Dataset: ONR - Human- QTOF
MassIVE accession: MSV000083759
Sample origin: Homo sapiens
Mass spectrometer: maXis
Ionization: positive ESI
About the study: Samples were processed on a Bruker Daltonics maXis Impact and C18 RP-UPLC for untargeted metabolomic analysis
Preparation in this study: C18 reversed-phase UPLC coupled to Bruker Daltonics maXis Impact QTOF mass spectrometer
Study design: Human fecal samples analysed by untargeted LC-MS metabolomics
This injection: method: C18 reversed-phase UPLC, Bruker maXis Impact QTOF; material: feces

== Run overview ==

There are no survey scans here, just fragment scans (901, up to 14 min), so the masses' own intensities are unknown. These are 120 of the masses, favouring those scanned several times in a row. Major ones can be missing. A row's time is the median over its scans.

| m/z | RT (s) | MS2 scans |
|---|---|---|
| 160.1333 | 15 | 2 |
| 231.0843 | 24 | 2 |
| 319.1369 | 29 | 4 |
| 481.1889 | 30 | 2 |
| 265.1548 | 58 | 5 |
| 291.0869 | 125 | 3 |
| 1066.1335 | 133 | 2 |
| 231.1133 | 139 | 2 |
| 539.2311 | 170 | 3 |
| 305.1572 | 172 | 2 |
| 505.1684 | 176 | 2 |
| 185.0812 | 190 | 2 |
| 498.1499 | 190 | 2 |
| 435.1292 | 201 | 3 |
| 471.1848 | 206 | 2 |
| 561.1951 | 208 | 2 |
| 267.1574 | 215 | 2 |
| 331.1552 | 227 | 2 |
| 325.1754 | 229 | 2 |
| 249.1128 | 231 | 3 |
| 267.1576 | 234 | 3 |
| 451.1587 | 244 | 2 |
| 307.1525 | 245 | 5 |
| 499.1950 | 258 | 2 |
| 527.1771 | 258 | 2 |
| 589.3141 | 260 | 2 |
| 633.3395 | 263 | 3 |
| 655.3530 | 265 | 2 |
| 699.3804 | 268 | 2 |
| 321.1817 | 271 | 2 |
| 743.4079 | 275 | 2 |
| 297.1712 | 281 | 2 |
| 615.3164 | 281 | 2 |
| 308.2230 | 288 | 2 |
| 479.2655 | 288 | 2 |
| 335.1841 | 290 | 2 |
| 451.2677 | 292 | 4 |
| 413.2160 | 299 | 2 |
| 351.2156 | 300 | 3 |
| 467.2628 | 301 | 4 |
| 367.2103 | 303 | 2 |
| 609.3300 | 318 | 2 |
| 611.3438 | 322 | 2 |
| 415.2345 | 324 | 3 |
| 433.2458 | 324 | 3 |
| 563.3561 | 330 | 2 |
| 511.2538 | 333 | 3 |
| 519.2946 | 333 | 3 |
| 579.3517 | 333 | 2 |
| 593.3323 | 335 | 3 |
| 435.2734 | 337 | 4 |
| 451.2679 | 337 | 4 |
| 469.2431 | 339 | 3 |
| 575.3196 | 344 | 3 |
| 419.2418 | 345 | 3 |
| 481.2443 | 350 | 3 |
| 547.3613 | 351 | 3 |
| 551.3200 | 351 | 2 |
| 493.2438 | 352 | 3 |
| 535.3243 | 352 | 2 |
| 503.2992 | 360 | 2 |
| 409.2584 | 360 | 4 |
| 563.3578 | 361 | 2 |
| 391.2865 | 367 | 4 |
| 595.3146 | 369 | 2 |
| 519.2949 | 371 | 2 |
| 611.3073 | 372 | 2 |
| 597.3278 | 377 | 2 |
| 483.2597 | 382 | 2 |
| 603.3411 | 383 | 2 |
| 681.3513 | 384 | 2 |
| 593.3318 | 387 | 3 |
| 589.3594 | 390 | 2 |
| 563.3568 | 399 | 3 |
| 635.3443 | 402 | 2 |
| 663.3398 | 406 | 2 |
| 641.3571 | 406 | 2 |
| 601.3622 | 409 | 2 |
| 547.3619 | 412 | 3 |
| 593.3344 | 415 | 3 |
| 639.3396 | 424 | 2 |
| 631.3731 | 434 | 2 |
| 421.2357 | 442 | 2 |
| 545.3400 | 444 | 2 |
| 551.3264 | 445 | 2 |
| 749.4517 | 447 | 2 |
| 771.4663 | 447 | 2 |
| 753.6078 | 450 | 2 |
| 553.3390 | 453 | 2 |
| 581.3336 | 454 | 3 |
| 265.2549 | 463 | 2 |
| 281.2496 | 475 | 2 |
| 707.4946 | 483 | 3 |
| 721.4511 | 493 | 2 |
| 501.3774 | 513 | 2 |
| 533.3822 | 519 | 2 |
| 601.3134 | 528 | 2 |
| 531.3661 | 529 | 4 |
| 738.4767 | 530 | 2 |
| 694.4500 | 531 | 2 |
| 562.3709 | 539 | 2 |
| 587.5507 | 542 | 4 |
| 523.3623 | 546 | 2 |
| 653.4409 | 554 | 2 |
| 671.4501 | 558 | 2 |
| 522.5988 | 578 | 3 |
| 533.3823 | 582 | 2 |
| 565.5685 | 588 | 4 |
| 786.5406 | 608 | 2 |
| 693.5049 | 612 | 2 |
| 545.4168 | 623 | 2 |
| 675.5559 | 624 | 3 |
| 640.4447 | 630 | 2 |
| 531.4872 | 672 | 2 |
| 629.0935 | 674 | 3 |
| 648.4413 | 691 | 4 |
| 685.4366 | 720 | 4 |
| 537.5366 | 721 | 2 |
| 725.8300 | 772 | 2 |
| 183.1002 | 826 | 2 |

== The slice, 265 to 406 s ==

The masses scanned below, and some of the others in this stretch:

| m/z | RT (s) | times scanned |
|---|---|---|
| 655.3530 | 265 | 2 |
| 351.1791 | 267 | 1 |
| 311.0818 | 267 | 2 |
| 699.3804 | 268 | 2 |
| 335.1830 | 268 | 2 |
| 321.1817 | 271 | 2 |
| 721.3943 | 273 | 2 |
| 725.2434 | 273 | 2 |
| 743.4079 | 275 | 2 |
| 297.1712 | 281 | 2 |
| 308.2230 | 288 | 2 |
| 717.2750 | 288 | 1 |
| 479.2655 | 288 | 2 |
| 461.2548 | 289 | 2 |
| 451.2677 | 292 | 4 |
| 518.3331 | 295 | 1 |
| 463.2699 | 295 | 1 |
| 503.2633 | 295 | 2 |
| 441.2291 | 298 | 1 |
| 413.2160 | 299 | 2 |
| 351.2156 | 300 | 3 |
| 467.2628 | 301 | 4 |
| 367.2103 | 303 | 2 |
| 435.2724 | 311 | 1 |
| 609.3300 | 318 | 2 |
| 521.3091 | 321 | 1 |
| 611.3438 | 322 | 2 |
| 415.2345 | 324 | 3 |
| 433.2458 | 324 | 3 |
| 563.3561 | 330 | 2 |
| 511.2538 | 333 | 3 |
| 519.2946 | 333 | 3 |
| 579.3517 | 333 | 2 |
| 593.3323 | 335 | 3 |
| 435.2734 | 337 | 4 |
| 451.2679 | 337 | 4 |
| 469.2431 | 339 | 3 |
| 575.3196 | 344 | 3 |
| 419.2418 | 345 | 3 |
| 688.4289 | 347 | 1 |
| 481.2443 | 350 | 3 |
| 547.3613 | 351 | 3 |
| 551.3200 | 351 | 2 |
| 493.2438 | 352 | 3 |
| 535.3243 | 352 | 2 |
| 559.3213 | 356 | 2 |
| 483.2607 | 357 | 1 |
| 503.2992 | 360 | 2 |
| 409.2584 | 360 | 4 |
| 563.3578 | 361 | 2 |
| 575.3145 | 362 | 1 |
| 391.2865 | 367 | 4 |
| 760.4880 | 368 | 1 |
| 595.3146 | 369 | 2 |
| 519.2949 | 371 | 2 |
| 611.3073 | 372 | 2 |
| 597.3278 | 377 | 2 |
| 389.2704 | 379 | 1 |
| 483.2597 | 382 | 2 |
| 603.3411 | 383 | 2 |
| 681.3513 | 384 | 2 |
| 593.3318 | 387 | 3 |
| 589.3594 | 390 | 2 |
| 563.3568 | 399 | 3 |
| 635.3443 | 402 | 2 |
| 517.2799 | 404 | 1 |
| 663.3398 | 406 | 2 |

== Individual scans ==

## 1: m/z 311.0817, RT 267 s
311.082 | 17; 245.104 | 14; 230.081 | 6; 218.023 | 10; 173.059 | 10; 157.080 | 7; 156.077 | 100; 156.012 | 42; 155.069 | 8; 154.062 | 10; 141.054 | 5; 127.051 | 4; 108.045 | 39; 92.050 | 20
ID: [M+H]+ of C12H14N4O4S, probably Sulfadimethoxine, COc1cc(NS(=O)(=O)c2ccc(N)cc2)nc(OC)n1. (p = 0.79). Likely class: Benzene and substituted derivatives.
Chance of each structure for C12H14N4O4S [M+H]+:
  79% Sulfadimethoxine, COc1cc(NS(=O)(=O)c2ccc(N)cc2)nc(OC)n1
  9% sulphamoprine, COc1cc(OC)nc(NS(=O)(=O)c2ccc(N)cc2)n1
  5% Sulfadoxine, COc1ncnc(NS(=O)(=O)c2ccc(N)cc2)c1OC
  7% other

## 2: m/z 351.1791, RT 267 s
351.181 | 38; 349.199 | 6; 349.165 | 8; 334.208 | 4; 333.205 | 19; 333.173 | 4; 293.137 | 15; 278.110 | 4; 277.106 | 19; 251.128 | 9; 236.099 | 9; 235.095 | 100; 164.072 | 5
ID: Ion formula probably C17H28NaO6+. (p = 0.50)

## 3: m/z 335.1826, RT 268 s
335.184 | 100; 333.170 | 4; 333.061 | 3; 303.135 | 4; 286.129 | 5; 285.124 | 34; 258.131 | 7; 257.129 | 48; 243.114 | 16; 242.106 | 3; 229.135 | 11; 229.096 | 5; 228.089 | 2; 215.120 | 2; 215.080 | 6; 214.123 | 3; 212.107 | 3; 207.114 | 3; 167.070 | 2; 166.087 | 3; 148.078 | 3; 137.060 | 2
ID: Ion formula probably C17H28NaO5+. A better scan would help confirm this. Some main peaks are unassigned, so the spectrum may be mixed.

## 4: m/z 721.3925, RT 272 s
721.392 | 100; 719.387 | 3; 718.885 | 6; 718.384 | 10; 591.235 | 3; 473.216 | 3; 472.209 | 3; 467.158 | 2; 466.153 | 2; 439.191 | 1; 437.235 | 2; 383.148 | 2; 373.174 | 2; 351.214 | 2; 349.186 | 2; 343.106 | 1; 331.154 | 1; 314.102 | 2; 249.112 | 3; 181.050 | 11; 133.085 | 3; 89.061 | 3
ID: By mass alone: 89.061 C4H9O2+. Commonly read as 89.061 (polyethylene glycol unit), though other structures fit.

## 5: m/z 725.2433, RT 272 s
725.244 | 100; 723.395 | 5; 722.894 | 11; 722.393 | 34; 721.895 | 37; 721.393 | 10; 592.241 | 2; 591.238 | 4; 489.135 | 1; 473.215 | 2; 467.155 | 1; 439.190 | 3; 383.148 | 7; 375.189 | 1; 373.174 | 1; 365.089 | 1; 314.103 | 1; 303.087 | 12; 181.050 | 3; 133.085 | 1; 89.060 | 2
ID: Ion formula probably C35H42NaO15+. A better scan would help confirm this.

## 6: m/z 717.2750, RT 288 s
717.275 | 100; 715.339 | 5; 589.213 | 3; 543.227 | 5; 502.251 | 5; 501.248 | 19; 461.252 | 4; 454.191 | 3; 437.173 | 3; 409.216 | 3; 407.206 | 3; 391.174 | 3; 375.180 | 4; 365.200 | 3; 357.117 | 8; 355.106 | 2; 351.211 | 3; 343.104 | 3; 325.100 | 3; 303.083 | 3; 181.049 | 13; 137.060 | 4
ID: Formula candidates: C36H45O15+, score 0.12.

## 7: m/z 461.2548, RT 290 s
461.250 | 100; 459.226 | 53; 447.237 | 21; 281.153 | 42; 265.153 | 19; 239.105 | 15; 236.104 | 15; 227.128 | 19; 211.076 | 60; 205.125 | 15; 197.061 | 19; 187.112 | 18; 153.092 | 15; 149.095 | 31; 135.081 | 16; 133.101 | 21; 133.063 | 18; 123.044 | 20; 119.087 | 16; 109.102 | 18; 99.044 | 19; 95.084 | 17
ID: Ion formula probably C26H37O7+. A better scan would help confirm this. (p = 0.78)

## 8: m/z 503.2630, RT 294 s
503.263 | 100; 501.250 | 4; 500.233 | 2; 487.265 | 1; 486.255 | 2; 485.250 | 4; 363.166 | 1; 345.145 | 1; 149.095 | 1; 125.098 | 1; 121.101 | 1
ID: Mass differences fit H2O to 485.250. Ion formula probably C26H40NaO8+. A better scan would help confirm this.

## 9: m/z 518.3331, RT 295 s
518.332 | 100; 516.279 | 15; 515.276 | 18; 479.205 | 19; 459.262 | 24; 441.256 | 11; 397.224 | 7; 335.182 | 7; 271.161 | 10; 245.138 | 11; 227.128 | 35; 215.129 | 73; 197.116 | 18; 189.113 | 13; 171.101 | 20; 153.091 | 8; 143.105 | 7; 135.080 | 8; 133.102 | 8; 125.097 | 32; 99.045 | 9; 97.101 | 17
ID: Mass differences fit C3H9N to 459.262. By mass alone: 97.101 C7H13+.

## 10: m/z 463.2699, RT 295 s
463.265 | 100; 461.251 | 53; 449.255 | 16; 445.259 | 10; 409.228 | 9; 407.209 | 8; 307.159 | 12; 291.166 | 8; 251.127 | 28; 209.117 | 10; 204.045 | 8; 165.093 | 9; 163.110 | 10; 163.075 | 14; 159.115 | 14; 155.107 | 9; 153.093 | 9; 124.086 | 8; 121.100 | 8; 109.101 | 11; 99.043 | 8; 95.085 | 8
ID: Mass differences fit H2O to 445.259, C4H8 to 407.209. Formula candidates: C24H40NaO7+, score 0.14.

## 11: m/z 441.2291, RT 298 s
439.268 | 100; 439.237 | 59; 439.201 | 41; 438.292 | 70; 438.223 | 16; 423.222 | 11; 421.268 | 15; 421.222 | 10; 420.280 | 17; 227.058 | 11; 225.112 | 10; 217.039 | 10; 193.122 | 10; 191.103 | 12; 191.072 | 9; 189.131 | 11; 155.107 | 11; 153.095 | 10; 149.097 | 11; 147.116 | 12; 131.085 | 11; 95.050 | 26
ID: Mass differences fit H2O to 423.222, HF to 421.222.

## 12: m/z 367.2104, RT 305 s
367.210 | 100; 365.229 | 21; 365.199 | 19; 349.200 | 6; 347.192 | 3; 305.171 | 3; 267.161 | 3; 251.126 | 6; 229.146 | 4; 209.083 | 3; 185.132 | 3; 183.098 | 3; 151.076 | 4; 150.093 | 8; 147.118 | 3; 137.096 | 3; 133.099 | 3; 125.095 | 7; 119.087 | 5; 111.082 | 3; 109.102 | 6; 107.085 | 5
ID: Mass differences fit H2O to 349.200. Ion formula probably C18H32NaO6+. A better scan would help confirm this. (p = 0.84)

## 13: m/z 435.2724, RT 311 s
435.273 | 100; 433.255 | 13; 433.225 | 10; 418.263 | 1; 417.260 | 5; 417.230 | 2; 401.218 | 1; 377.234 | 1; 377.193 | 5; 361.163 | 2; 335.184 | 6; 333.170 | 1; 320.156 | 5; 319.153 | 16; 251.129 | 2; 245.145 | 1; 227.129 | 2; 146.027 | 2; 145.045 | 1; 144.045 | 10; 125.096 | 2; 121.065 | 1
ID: Mass differences fit H2O to 417.260.

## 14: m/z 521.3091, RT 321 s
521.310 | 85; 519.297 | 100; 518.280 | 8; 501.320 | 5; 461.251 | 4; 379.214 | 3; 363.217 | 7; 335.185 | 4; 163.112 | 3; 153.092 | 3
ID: Formula candidates: C24H45N2O10+, score 0.36; C28H45N2O5S+, score 0.12.

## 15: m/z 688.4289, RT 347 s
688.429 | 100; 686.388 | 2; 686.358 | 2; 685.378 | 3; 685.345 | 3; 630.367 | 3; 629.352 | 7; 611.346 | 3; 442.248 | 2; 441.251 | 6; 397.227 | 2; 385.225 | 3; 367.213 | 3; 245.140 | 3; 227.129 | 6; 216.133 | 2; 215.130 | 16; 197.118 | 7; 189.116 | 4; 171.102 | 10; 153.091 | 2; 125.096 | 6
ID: Mass differences fit C3H9N to 629.352. Formula candidates: C35H62NO12+, score 0.09.

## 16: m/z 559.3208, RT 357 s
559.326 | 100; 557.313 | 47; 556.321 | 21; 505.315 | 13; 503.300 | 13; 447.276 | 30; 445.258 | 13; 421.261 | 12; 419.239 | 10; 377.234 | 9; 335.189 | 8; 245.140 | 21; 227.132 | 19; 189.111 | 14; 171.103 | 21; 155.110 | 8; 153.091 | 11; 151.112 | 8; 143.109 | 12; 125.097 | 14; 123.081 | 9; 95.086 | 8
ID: Unknown.

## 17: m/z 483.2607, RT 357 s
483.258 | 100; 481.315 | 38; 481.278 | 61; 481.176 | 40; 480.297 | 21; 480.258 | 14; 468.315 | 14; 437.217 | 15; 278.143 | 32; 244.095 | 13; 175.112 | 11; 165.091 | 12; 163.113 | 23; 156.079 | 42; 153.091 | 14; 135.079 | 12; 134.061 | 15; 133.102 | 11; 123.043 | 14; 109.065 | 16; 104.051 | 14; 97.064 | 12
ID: Mass differences fit C2H6O to 437.217.

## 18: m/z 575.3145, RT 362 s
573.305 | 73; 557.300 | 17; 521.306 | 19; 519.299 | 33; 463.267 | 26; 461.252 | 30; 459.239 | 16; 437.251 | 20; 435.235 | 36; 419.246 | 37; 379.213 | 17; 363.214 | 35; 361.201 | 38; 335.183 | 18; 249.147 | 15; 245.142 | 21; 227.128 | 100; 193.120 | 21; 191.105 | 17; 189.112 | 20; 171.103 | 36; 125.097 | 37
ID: Mass differences fit H2O to 557.300.

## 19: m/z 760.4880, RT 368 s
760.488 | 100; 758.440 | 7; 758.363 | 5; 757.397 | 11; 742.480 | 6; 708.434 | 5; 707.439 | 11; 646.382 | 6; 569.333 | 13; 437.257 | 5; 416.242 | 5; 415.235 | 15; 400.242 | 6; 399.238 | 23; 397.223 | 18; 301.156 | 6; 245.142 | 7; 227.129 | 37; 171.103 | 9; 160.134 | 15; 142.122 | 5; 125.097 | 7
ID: Mass differences fit H2O to 742.480.

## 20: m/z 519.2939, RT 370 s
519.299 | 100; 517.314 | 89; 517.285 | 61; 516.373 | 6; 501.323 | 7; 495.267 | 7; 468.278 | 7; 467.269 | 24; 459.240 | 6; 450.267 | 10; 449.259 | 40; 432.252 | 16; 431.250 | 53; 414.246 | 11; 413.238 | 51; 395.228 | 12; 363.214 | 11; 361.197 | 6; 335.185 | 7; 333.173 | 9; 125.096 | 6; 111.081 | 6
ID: Ion formula probably C27H44NaO8+. A better scan would help confirm this. (p = 0.68)

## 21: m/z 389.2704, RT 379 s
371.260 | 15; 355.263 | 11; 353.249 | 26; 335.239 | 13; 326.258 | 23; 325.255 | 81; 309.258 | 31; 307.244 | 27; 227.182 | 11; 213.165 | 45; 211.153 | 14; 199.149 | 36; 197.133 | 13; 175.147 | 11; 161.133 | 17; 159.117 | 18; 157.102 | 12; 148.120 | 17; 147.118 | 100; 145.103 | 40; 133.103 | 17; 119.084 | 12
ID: Mass differences fit H2O to 371.260, 2 H2O to 353.249, 3 H2O to 335.239, CH2O2 + H2O to 325.255. Ion formula C24H37O4+; adduct and structure open. (p = 0.98) Likely class: Steroids and steroid derivatives. A better scan would help confirm this.

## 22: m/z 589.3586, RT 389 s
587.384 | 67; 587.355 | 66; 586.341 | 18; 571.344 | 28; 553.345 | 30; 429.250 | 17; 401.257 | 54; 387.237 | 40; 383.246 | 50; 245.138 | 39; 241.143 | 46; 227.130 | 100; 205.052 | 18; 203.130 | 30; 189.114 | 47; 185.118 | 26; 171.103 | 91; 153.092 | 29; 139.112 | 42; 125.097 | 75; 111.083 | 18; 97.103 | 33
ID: Mass differences fit H2O to 571.344. By mass alone: 97.103 C7H13+. Formula candidates: C30H53O11+, score 0.20.

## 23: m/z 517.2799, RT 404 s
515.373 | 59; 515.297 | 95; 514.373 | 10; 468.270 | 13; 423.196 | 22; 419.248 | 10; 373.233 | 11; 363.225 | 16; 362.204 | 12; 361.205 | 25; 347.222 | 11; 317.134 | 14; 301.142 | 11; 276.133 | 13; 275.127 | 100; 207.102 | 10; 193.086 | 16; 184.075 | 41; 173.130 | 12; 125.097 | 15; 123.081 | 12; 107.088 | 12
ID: By mass alone: 107.088 C8H11+.

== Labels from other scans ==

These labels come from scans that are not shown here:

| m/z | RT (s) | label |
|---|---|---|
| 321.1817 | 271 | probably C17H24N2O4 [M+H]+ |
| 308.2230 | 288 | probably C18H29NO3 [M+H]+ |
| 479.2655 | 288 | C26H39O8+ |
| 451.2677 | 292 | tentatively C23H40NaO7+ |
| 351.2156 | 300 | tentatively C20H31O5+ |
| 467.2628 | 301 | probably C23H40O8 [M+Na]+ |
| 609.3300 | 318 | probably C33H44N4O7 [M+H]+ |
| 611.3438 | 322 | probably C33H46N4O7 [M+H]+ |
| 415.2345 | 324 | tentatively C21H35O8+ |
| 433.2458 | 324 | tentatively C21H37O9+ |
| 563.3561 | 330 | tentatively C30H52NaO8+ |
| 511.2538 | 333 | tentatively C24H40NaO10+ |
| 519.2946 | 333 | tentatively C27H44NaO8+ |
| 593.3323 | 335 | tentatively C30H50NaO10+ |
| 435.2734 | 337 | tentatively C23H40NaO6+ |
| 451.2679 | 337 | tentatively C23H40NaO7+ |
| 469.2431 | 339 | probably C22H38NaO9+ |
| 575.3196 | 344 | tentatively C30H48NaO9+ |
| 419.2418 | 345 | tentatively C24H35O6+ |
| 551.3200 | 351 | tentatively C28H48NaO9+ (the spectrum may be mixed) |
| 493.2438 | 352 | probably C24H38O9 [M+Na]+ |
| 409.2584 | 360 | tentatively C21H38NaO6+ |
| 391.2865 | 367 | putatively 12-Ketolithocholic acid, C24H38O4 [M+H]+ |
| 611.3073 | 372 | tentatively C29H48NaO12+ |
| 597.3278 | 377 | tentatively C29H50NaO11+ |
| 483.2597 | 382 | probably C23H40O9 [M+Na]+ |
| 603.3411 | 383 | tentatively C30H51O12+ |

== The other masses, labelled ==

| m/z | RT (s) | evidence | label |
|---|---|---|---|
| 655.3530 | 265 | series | likely an ethoxylated polymer, in a series with steps of C2H4O |
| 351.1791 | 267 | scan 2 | tentatively C17H28NaO6+ |
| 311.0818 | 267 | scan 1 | likely Sulfadimethoxine, C12H14N4O4S [M+H]+, often an added standard |
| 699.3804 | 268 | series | likely an ethoxylated polymer, in a series with steps of C2H4O |
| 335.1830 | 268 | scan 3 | tentatively C17H28NaO5+ (the spectrum may be mixed) |
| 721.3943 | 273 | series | likely an ethoxylated polymer, in a series with steps of C2H4O |
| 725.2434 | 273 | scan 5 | tentatively C35H42NaO15+ |
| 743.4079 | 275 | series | likely an ethoxylated polymer, in a series with steps of C2H4O |
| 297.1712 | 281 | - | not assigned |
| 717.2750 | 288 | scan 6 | not assigned |
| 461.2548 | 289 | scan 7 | tentatively C26H37O7+ |
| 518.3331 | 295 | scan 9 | not assigned |
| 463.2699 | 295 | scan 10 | not assigned |
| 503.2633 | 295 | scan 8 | tentatively C26H40NaO8+ |
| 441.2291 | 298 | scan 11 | not assigned |
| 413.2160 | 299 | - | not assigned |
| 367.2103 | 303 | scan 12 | tentatively C18H32NaO6+ |
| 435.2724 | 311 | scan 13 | not assigned |
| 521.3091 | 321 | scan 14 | not assigned |
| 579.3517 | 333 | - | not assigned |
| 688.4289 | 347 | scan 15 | not assigned |
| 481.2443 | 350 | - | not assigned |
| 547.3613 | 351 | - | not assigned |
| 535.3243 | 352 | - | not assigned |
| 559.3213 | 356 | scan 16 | not assigned |
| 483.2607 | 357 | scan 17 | not assigned |
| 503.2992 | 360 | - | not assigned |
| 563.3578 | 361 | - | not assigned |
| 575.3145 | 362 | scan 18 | not assigned |
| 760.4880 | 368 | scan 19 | not assigned |
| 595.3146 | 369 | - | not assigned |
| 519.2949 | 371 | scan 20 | tentatively C27H44NaO8+ |
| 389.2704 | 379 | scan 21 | probably C24H37O4+ |
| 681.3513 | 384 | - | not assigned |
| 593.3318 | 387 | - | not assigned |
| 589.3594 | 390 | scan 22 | not assigned |
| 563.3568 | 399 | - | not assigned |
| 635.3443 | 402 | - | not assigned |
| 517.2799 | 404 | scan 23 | not assigned |
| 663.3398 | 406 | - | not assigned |